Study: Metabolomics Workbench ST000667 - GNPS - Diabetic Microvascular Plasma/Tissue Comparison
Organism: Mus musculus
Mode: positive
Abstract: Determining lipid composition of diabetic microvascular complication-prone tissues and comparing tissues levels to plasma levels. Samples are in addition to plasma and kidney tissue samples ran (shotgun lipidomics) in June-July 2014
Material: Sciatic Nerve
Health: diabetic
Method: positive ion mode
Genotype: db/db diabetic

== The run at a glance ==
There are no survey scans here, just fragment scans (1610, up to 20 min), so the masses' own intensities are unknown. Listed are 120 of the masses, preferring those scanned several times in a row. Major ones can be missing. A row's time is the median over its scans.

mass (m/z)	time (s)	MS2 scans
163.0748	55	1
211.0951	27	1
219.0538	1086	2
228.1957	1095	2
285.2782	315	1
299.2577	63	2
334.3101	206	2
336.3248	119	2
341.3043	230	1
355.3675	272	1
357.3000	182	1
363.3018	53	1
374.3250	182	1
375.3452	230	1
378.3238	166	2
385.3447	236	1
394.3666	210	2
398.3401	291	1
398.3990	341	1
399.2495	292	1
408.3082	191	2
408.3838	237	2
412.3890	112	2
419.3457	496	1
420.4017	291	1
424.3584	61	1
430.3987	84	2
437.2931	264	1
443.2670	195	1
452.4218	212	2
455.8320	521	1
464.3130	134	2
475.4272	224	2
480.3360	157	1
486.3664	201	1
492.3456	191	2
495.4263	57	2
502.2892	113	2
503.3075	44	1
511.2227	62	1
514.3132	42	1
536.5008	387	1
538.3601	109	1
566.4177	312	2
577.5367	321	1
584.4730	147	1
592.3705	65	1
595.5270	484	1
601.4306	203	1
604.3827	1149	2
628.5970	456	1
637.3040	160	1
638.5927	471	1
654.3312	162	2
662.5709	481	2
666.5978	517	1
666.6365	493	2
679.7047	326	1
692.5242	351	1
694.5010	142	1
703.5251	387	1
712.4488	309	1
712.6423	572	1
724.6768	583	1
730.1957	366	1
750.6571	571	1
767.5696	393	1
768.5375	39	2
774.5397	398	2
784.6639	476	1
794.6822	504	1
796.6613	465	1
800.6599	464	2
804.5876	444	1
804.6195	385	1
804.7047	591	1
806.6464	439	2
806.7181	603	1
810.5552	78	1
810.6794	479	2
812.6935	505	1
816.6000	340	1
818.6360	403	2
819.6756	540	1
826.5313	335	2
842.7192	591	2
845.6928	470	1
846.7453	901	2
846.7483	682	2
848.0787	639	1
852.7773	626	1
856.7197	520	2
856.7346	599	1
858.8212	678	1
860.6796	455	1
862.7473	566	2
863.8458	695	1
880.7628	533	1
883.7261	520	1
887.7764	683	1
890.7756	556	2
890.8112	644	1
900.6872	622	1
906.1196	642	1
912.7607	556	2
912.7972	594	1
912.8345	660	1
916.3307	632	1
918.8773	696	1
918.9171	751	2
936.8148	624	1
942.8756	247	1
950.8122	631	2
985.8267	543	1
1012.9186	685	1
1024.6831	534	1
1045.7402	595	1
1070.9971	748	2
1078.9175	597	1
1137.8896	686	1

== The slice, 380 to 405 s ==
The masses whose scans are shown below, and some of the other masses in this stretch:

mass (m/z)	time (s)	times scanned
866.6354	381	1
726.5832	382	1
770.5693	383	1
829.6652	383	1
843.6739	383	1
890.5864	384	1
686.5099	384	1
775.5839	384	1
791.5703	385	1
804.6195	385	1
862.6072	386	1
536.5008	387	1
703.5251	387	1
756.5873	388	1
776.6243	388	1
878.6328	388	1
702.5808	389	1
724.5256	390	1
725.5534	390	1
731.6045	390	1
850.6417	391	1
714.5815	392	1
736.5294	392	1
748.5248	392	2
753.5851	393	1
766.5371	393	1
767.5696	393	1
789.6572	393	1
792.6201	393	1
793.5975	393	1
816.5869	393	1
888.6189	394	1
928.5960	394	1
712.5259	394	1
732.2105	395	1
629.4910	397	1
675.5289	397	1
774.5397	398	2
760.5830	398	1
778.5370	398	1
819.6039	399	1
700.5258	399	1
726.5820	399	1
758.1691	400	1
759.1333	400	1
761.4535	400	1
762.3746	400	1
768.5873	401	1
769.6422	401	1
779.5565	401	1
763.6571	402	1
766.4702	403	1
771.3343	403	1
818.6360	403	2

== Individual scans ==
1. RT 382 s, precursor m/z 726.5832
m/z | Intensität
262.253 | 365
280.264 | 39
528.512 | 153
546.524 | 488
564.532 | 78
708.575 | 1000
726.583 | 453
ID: Probably HexCer 36:2;O2, C42H79NO8, as [M+H]+.
Assigned peaks: 726.583 = C42H80NO8+ precursor | 708.575 = C42H78NO7+ (H2O lost) | 546.524 = C36H68NO2+ | 262.253 = C18H32N+

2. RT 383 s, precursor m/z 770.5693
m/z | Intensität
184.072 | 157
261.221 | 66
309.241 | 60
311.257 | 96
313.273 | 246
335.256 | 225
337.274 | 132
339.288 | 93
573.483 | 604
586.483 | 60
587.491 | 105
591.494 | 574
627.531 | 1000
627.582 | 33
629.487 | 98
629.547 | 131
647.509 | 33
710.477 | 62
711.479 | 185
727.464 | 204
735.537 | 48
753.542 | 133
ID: The ion is C43H81NO8P+. Class: Glycerophospholipids.
Assigned peaks: 753.542 = C43H78O8P+ (NH3 lost) | 735.537 = C43H76O7P+ (H2O + NH3 lost) | 586.483 = C37H64NO4+ | 339.288 = C21H39O3+ | 337.274 = C21H37O3+ | 335.256 = C21H35O3+ | 313.273 = C19H37O3+ | 311.257 = C19H35O3+ | 309.241 = C19H33O3+ | 261.221 = C18H29O+ | 184.072 = C5H15NO4P+

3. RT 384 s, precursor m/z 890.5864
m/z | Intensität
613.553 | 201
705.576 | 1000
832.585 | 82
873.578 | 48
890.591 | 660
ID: Level 3: PS 44:7 | C50H84NO10P | [M+H]+.
Assigned peaks: 890.591 = C50H85NO10P+ precursor | 832.585 = C48H83NO8P+ (C2H2O2 lost)

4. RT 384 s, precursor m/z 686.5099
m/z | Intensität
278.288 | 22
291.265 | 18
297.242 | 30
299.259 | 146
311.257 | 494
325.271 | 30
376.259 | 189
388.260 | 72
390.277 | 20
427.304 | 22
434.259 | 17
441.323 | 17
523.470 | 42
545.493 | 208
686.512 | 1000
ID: C38H73NO7P+; most likely C38H72NO7P as [M+H]+. No structure assigned. Class: Glycerophospholipids.
Assigned peaks: 686.512 = C38H73NO7P+ precursor | 545.493 = C36H65O3+ | 523.470 = C33H63O4+ | 388.260 = C20H39NO4P+ | 376.259 = C23H36O4+• | 311.257 = C19H35O3+ | 299.259 = C18H35O3+ | 297.242 = C18H33O3+

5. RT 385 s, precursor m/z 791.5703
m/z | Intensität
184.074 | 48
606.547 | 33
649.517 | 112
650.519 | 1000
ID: Probably PC O-38:7, C46H80NO7P, as [M+H]+. What was isolated is the M+1 isotope of that ion.

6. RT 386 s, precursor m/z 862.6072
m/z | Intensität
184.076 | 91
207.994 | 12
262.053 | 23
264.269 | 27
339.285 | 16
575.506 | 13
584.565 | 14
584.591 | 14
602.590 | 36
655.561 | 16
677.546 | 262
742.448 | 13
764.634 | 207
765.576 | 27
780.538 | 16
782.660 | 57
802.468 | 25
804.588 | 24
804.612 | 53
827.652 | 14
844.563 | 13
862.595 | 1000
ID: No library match. No formula scored well. Precursor loses SO3 to 782.660, H3PO4 to 764.634.

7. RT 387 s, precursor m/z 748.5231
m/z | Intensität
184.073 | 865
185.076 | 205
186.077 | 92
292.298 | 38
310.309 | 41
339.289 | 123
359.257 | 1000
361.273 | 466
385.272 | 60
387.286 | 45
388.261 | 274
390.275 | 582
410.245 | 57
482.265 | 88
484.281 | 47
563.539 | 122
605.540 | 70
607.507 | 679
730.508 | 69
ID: The ion is C43H75NO7P+. Class: Glycerophospholipids.
Assigned peaks: 563.539 = C37H71O3+ | 484.281 = C25H43NO6P+ | 482.265 = C25H41NO6P+ | 410.245 = C22H37NO4P+ | 390.275 = C20H41NO4P+ | 388.261 = C20H39NO4P+ | 361.273 = C23H37O3+ | 359.257 = C23H35O3+ | 339.289 = C21H39O3+ | 310.309 = C20H40NO+ | 184.073 = C5H15NO4P+

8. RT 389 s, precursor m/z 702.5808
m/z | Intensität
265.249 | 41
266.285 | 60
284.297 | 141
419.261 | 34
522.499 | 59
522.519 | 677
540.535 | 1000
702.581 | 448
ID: Probably HexCer 34:0;O2, C40H79NO8, as [M+H]+.
Assigned peaks: 540.535 = C34H70NO3+ | 522.519 = C38H66+• | 284.297 = C18H38NO+ | 266.285 = C18H36N+

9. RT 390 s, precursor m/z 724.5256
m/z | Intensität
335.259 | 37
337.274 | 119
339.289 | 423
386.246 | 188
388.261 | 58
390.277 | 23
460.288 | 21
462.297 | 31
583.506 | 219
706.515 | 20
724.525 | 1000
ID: A weak lead: PE O-36:5, C41H74NO7P, [M+H]+.
Assigned peaks: 724.525 = C41H75NO7P+ precursor | 706.515 = C41H73NO6P+ (H2O lost) | 462.297 = C23H45NO6P+ | 390.277 = C20H41NO4P+ | 388.261 = C20H39NO4P+ | 386.246 = C20H37NO4P+ | 339.289 = C21H39O3+ | 337.274 = C21H37O3+ | 335.259 = C21H35O3+

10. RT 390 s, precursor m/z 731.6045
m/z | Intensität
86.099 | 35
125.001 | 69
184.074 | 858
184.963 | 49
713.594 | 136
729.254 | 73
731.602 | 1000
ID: sphingomyelin; SM 36:1;O2; C41H83N2O6P; [M+H]+.
Assigned peaks: 731.602 = C41H84N2O6P+ precursor | 713.594 = C41H82N2O5P+ (H2O lost) | 184.074 = C5H15NO4P+ | 125.001 = C2H6O4P+

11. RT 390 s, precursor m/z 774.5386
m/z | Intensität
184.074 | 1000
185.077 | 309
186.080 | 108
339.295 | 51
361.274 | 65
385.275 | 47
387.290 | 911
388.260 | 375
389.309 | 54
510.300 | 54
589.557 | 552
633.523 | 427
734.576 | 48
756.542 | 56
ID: The ion is C45H77NO7P+.
Assigned peaks: 589.557 = C39H73O3+ | 510.300 = C27H45NO6P+ | 388.260 = C20H39NO4P+ | 387.290 = C25H39O3+ | 361.274 = C23H37O3+ | 184.074 = C5H15NO4P+

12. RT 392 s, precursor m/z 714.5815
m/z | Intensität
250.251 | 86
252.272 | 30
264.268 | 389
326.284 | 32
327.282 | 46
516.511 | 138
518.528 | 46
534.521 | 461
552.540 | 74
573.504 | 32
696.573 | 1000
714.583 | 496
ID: hexosylceramide; HexCer 18:1;O2/17:0; C41H79NO8; [M+H]+.
Assigned peaks: 714.583 = C41H80NO8+ precursor | 552.540 = C35H70NO3+ | 534.521 = C39H66+• | 518.528 = C35H68NO+ | 264.268 = C18H34N+

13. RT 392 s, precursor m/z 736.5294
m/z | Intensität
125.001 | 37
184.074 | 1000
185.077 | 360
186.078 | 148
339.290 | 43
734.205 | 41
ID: C42H75NO7P+; most likely C42H74NO7P as [M+H]+. No structure assigned.
Assigned peaks: 339.290 = C21H39O3+ | 184.074 = C5H15NO4P+

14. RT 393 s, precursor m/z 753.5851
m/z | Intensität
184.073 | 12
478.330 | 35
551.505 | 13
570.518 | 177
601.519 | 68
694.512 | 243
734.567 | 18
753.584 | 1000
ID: Appears at about the same time as scan 10, and together they fit one molecule, C41H83N2O6P, as [M+H]+ there and [M+Na]+ here. That would make the ion C41H83N2NaO6P+.
Assigned peaks: 753.584 = C41H83N2NaO6P+ precursor | 694.512 = C38H74NNaO6P+ (C3H9N lost)

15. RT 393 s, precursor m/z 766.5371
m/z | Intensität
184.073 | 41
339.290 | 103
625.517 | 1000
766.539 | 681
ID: The ion is C43H77NO8P+.

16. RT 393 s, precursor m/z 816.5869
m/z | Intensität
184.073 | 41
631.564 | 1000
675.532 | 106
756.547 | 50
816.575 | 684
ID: The ion is C48H83NO7P+. This scan alone may not settle the call.
Assigned peaks: 184.073 = C5H15NO4P+

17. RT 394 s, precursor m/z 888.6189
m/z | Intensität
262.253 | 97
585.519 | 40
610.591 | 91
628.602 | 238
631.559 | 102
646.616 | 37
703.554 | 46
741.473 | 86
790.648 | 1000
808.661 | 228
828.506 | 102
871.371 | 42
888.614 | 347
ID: A weak lead: SHexCer 42:3;O2, C48H89NO11S, [M+H]+.
Assigned peaks: 790.648 = C44H88NO10+ (C4H2OS lost) | 628.602 = C42H78NO2+ | 262.253 = C18H32N+

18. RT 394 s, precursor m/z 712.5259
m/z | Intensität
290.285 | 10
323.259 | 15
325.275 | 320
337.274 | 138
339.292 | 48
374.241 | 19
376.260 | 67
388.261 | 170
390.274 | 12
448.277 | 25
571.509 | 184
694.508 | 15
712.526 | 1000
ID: C40H75NO7P+; most likely C40H74NO7P as [M+H]+. No structure assigned.
Assigned peaks: 712.526 = C40H75NO7P+ precursor | 571.509 = C38H67O3+ | 388.261 = C20H39NO4P+ | 376.260 = C19H39NO4P+ | 339.292 = C21H39O3+ | 337.274 = C21H37O3+ | 325.275 = C20H37O3+ | 323.259 = C20H35O3+

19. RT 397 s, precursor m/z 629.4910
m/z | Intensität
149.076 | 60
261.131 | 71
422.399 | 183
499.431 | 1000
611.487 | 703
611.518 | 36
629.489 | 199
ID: C35H69N2O5S+; most likely C35H68N2O5S as [M+H]+. No structure assigned.
Possible structures for C35H68N2O5S [M+H]+ (probability): 11% CCCCCCCCCCCCCCCCCCCCCCCC(=O)SCCNC(=O)CCNC(=O)C(O)C(C)(C)CO (in silico) | 89% none of these
Assigned peaks: 629.489 = C35H69N2O5S+ precursor | 611.487 = C35H67N2O4S+ (H2O lost) | 422.399 = C27H52NO2+ | 261.131 = C16H21OS+

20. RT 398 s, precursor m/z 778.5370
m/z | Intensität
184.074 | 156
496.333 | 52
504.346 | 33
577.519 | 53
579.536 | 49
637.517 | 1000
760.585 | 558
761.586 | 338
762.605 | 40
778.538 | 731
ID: The ion is C44H77NO8P+.

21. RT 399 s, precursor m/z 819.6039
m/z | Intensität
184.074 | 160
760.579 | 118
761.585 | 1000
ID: Probably PC O-40:7, C48H84NO7P, as [M+H]+. What was isolated is the M+1 isotope of that ion.

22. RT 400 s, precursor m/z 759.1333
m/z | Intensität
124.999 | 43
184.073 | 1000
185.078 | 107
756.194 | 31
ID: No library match. Tentative formulas, best first: C32H32NaO20+, score 0.11.

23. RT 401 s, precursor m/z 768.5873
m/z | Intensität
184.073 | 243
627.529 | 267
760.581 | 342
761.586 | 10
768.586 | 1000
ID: ether phosphatidylcholine; PC O-36:4; C44H82NO7P; [M+H]+.
Assigned peaks: 768.586 = C44H83NO7P+ precursor | 184.073 = C5H15NO4P+

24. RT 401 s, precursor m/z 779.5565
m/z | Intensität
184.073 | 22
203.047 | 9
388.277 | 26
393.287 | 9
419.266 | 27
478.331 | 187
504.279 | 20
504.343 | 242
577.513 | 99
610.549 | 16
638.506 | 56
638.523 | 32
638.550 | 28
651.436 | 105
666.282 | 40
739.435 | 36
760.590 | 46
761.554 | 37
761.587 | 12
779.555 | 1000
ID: Best ion formula, uncertain: C43H81NaO8P+. This ion alone may not settle the call.

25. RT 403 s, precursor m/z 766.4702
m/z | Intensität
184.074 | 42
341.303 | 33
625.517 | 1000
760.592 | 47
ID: Best ion formula, uncertain: C43H70NNaO7P+. This ion alone may not settle the call.

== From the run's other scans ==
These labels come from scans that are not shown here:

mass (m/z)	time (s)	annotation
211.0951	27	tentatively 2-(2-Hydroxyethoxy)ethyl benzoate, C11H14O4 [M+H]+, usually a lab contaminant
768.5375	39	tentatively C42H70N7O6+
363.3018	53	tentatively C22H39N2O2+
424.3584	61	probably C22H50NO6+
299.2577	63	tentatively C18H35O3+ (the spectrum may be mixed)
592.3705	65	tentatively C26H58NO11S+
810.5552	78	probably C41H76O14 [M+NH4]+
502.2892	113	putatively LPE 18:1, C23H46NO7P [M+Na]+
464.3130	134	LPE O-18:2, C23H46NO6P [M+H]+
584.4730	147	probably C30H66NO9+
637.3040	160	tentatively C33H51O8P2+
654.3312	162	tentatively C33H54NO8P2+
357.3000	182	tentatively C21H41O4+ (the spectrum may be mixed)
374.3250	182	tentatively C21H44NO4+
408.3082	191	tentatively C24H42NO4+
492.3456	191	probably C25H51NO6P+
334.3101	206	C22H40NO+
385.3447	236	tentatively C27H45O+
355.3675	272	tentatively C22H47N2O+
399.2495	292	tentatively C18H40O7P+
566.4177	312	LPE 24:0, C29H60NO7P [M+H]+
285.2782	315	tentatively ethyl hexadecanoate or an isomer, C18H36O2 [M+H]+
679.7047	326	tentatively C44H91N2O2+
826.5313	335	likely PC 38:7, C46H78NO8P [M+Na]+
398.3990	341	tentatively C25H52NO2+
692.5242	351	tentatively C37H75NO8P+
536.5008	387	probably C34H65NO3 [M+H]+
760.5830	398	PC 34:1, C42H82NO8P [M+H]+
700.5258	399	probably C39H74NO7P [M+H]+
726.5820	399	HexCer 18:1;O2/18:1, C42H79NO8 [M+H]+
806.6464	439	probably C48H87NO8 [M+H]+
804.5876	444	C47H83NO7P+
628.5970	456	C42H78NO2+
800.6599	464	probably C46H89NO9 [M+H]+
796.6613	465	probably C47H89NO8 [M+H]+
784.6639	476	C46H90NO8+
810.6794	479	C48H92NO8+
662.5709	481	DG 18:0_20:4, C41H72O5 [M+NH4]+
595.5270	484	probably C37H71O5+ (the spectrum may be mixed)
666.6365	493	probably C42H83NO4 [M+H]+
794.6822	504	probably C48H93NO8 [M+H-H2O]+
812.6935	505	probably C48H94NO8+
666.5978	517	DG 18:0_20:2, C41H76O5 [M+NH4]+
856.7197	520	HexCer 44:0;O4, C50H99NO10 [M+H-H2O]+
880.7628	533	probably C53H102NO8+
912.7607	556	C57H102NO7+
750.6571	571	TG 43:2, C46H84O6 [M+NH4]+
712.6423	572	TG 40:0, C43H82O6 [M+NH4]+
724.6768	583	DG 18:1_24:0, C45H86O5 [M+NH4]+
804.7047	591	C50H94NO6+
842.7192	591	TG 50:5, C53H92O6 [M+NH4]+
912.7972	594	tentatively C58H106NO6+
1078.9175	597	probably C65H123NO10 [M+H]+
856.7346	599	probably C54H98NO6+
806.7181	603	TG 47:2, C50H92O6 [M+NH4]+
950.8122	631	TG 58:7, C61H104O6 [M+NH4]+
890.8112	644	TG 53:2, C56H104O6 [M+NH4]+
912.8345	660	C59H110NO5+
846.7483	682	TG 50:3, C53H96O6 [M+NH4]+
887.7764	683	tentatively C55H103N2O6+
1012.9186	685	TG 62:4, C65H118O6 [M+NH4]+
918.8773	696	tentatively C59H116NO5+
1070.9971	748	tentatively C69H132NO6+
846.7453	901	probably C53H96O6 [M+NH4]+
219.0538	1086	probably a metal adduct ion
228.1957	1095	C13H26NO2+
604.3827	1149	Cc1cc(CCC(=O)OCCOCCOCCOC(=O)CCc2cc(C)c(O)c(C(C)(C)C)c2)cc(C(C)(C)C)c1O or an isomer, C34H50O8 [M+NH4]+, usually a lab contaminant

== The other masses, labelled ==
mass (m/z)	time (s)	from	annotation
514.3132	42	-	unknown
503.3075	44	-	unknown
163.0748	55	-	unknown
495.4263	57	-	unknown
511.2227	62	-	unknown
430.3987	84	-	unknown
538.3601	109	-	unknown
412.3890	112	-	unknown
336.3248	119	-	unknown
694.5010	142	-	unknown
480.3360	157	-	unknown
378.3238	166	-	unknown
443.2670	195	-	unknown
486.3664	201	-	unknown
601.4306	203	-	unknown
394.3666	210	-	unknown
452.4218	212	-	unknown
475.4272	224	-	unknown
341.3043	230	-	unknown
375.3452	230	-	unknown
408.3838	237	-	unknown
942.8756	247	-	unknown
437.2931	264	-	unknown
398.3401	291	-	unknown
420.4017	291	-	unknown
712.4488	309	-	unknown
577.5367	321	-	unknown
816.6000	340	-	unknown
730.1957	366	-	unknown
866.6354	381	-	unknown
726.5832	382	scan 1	likely HexCer 36:2;O2, C42H79NO8 [M+H]+
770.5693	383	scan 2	C43H81NO8P+
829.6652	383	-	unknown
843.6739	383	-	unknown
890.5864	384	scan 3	PS 44:7, C50H84NO10P [M+H]+
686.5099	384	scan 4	probably C38H72NO7P [M+H]+
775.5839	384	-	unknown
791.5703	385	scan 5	perhaps an isotope peak of C46H81NO7P+
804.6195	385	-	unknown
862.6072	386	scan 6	unknown
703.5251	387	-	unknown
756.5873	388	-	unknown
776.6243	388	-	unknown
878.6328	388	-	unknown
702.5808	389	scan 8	likely HexCer 34:0;O2, C40H79NO8 [M+H]+
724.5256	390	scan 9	tentatively PE O-36:5, C41H74NO7P [M+H]+
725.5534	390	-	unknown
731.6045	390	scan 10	SM 36:1;O2, C41H83N2O6P [M+H]+
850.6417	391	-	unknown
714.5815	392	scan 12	HexCer 18:1;O2/17:0, C41H79NO8 [M+H]+
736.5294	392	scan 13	probably C42H74NO7P [M+H]+
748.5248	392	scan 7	C43H75NO7P+
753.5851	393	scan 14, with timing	probably [M+Na]+ of the molecule that gives 731.6045 (SM 36:1;O2)
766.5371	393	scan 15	probably C43H77NO8P+
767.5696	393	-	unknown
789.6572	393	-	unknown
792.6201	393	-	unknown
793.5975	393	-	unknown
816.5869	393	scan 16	probably C48H83NO7P+
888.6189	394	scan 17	tentatively SHexCer 42:3;O2, C48H89NO11S [M+H]+
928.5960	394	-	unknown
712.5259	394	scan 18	probably C40H74NO7P [M+H]+
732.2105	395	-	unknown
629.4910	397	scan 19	probably C35H68N2O5S [M+H]+
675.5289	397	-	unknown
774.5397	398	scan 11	C45H77NO7P+
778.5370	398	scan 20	probably C44H77NO8P+
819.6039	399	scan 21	perhaps an isotope peak of C48H85NO7P+
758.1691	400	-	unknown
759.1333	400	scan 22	unknown
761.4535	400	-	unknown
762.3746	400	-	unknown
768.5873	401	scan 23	PC O-36:4, C44H82NO7P [M+H]+
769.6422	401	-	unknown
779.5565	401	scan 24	tentatively C43H81NaO8P+
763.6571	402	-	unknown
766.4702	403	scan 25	tentatively C43H70NNaO7P+
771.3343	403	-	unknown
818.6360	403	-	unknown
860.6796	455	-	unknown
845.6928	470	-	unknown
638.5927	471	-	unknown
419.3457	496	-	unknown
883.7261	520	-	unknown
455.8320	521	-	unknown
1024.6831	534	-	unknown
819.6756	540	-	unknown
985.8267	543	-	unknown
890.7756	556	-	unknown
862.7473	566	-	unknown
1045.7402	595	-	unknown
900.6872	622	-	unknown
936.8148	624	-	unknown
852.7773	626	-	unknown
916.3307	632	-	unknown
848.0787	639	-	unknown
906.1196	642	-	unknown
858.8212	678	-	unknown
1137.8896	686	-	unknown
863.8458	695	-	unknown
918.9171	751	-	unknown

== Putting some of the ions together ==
- At 390 s, 2 masses probably come from one molecule, SM 36:1;O2 (C41H83N2O6P): 731.6045 [M+H]+ and 753.5851 [M+Na]+.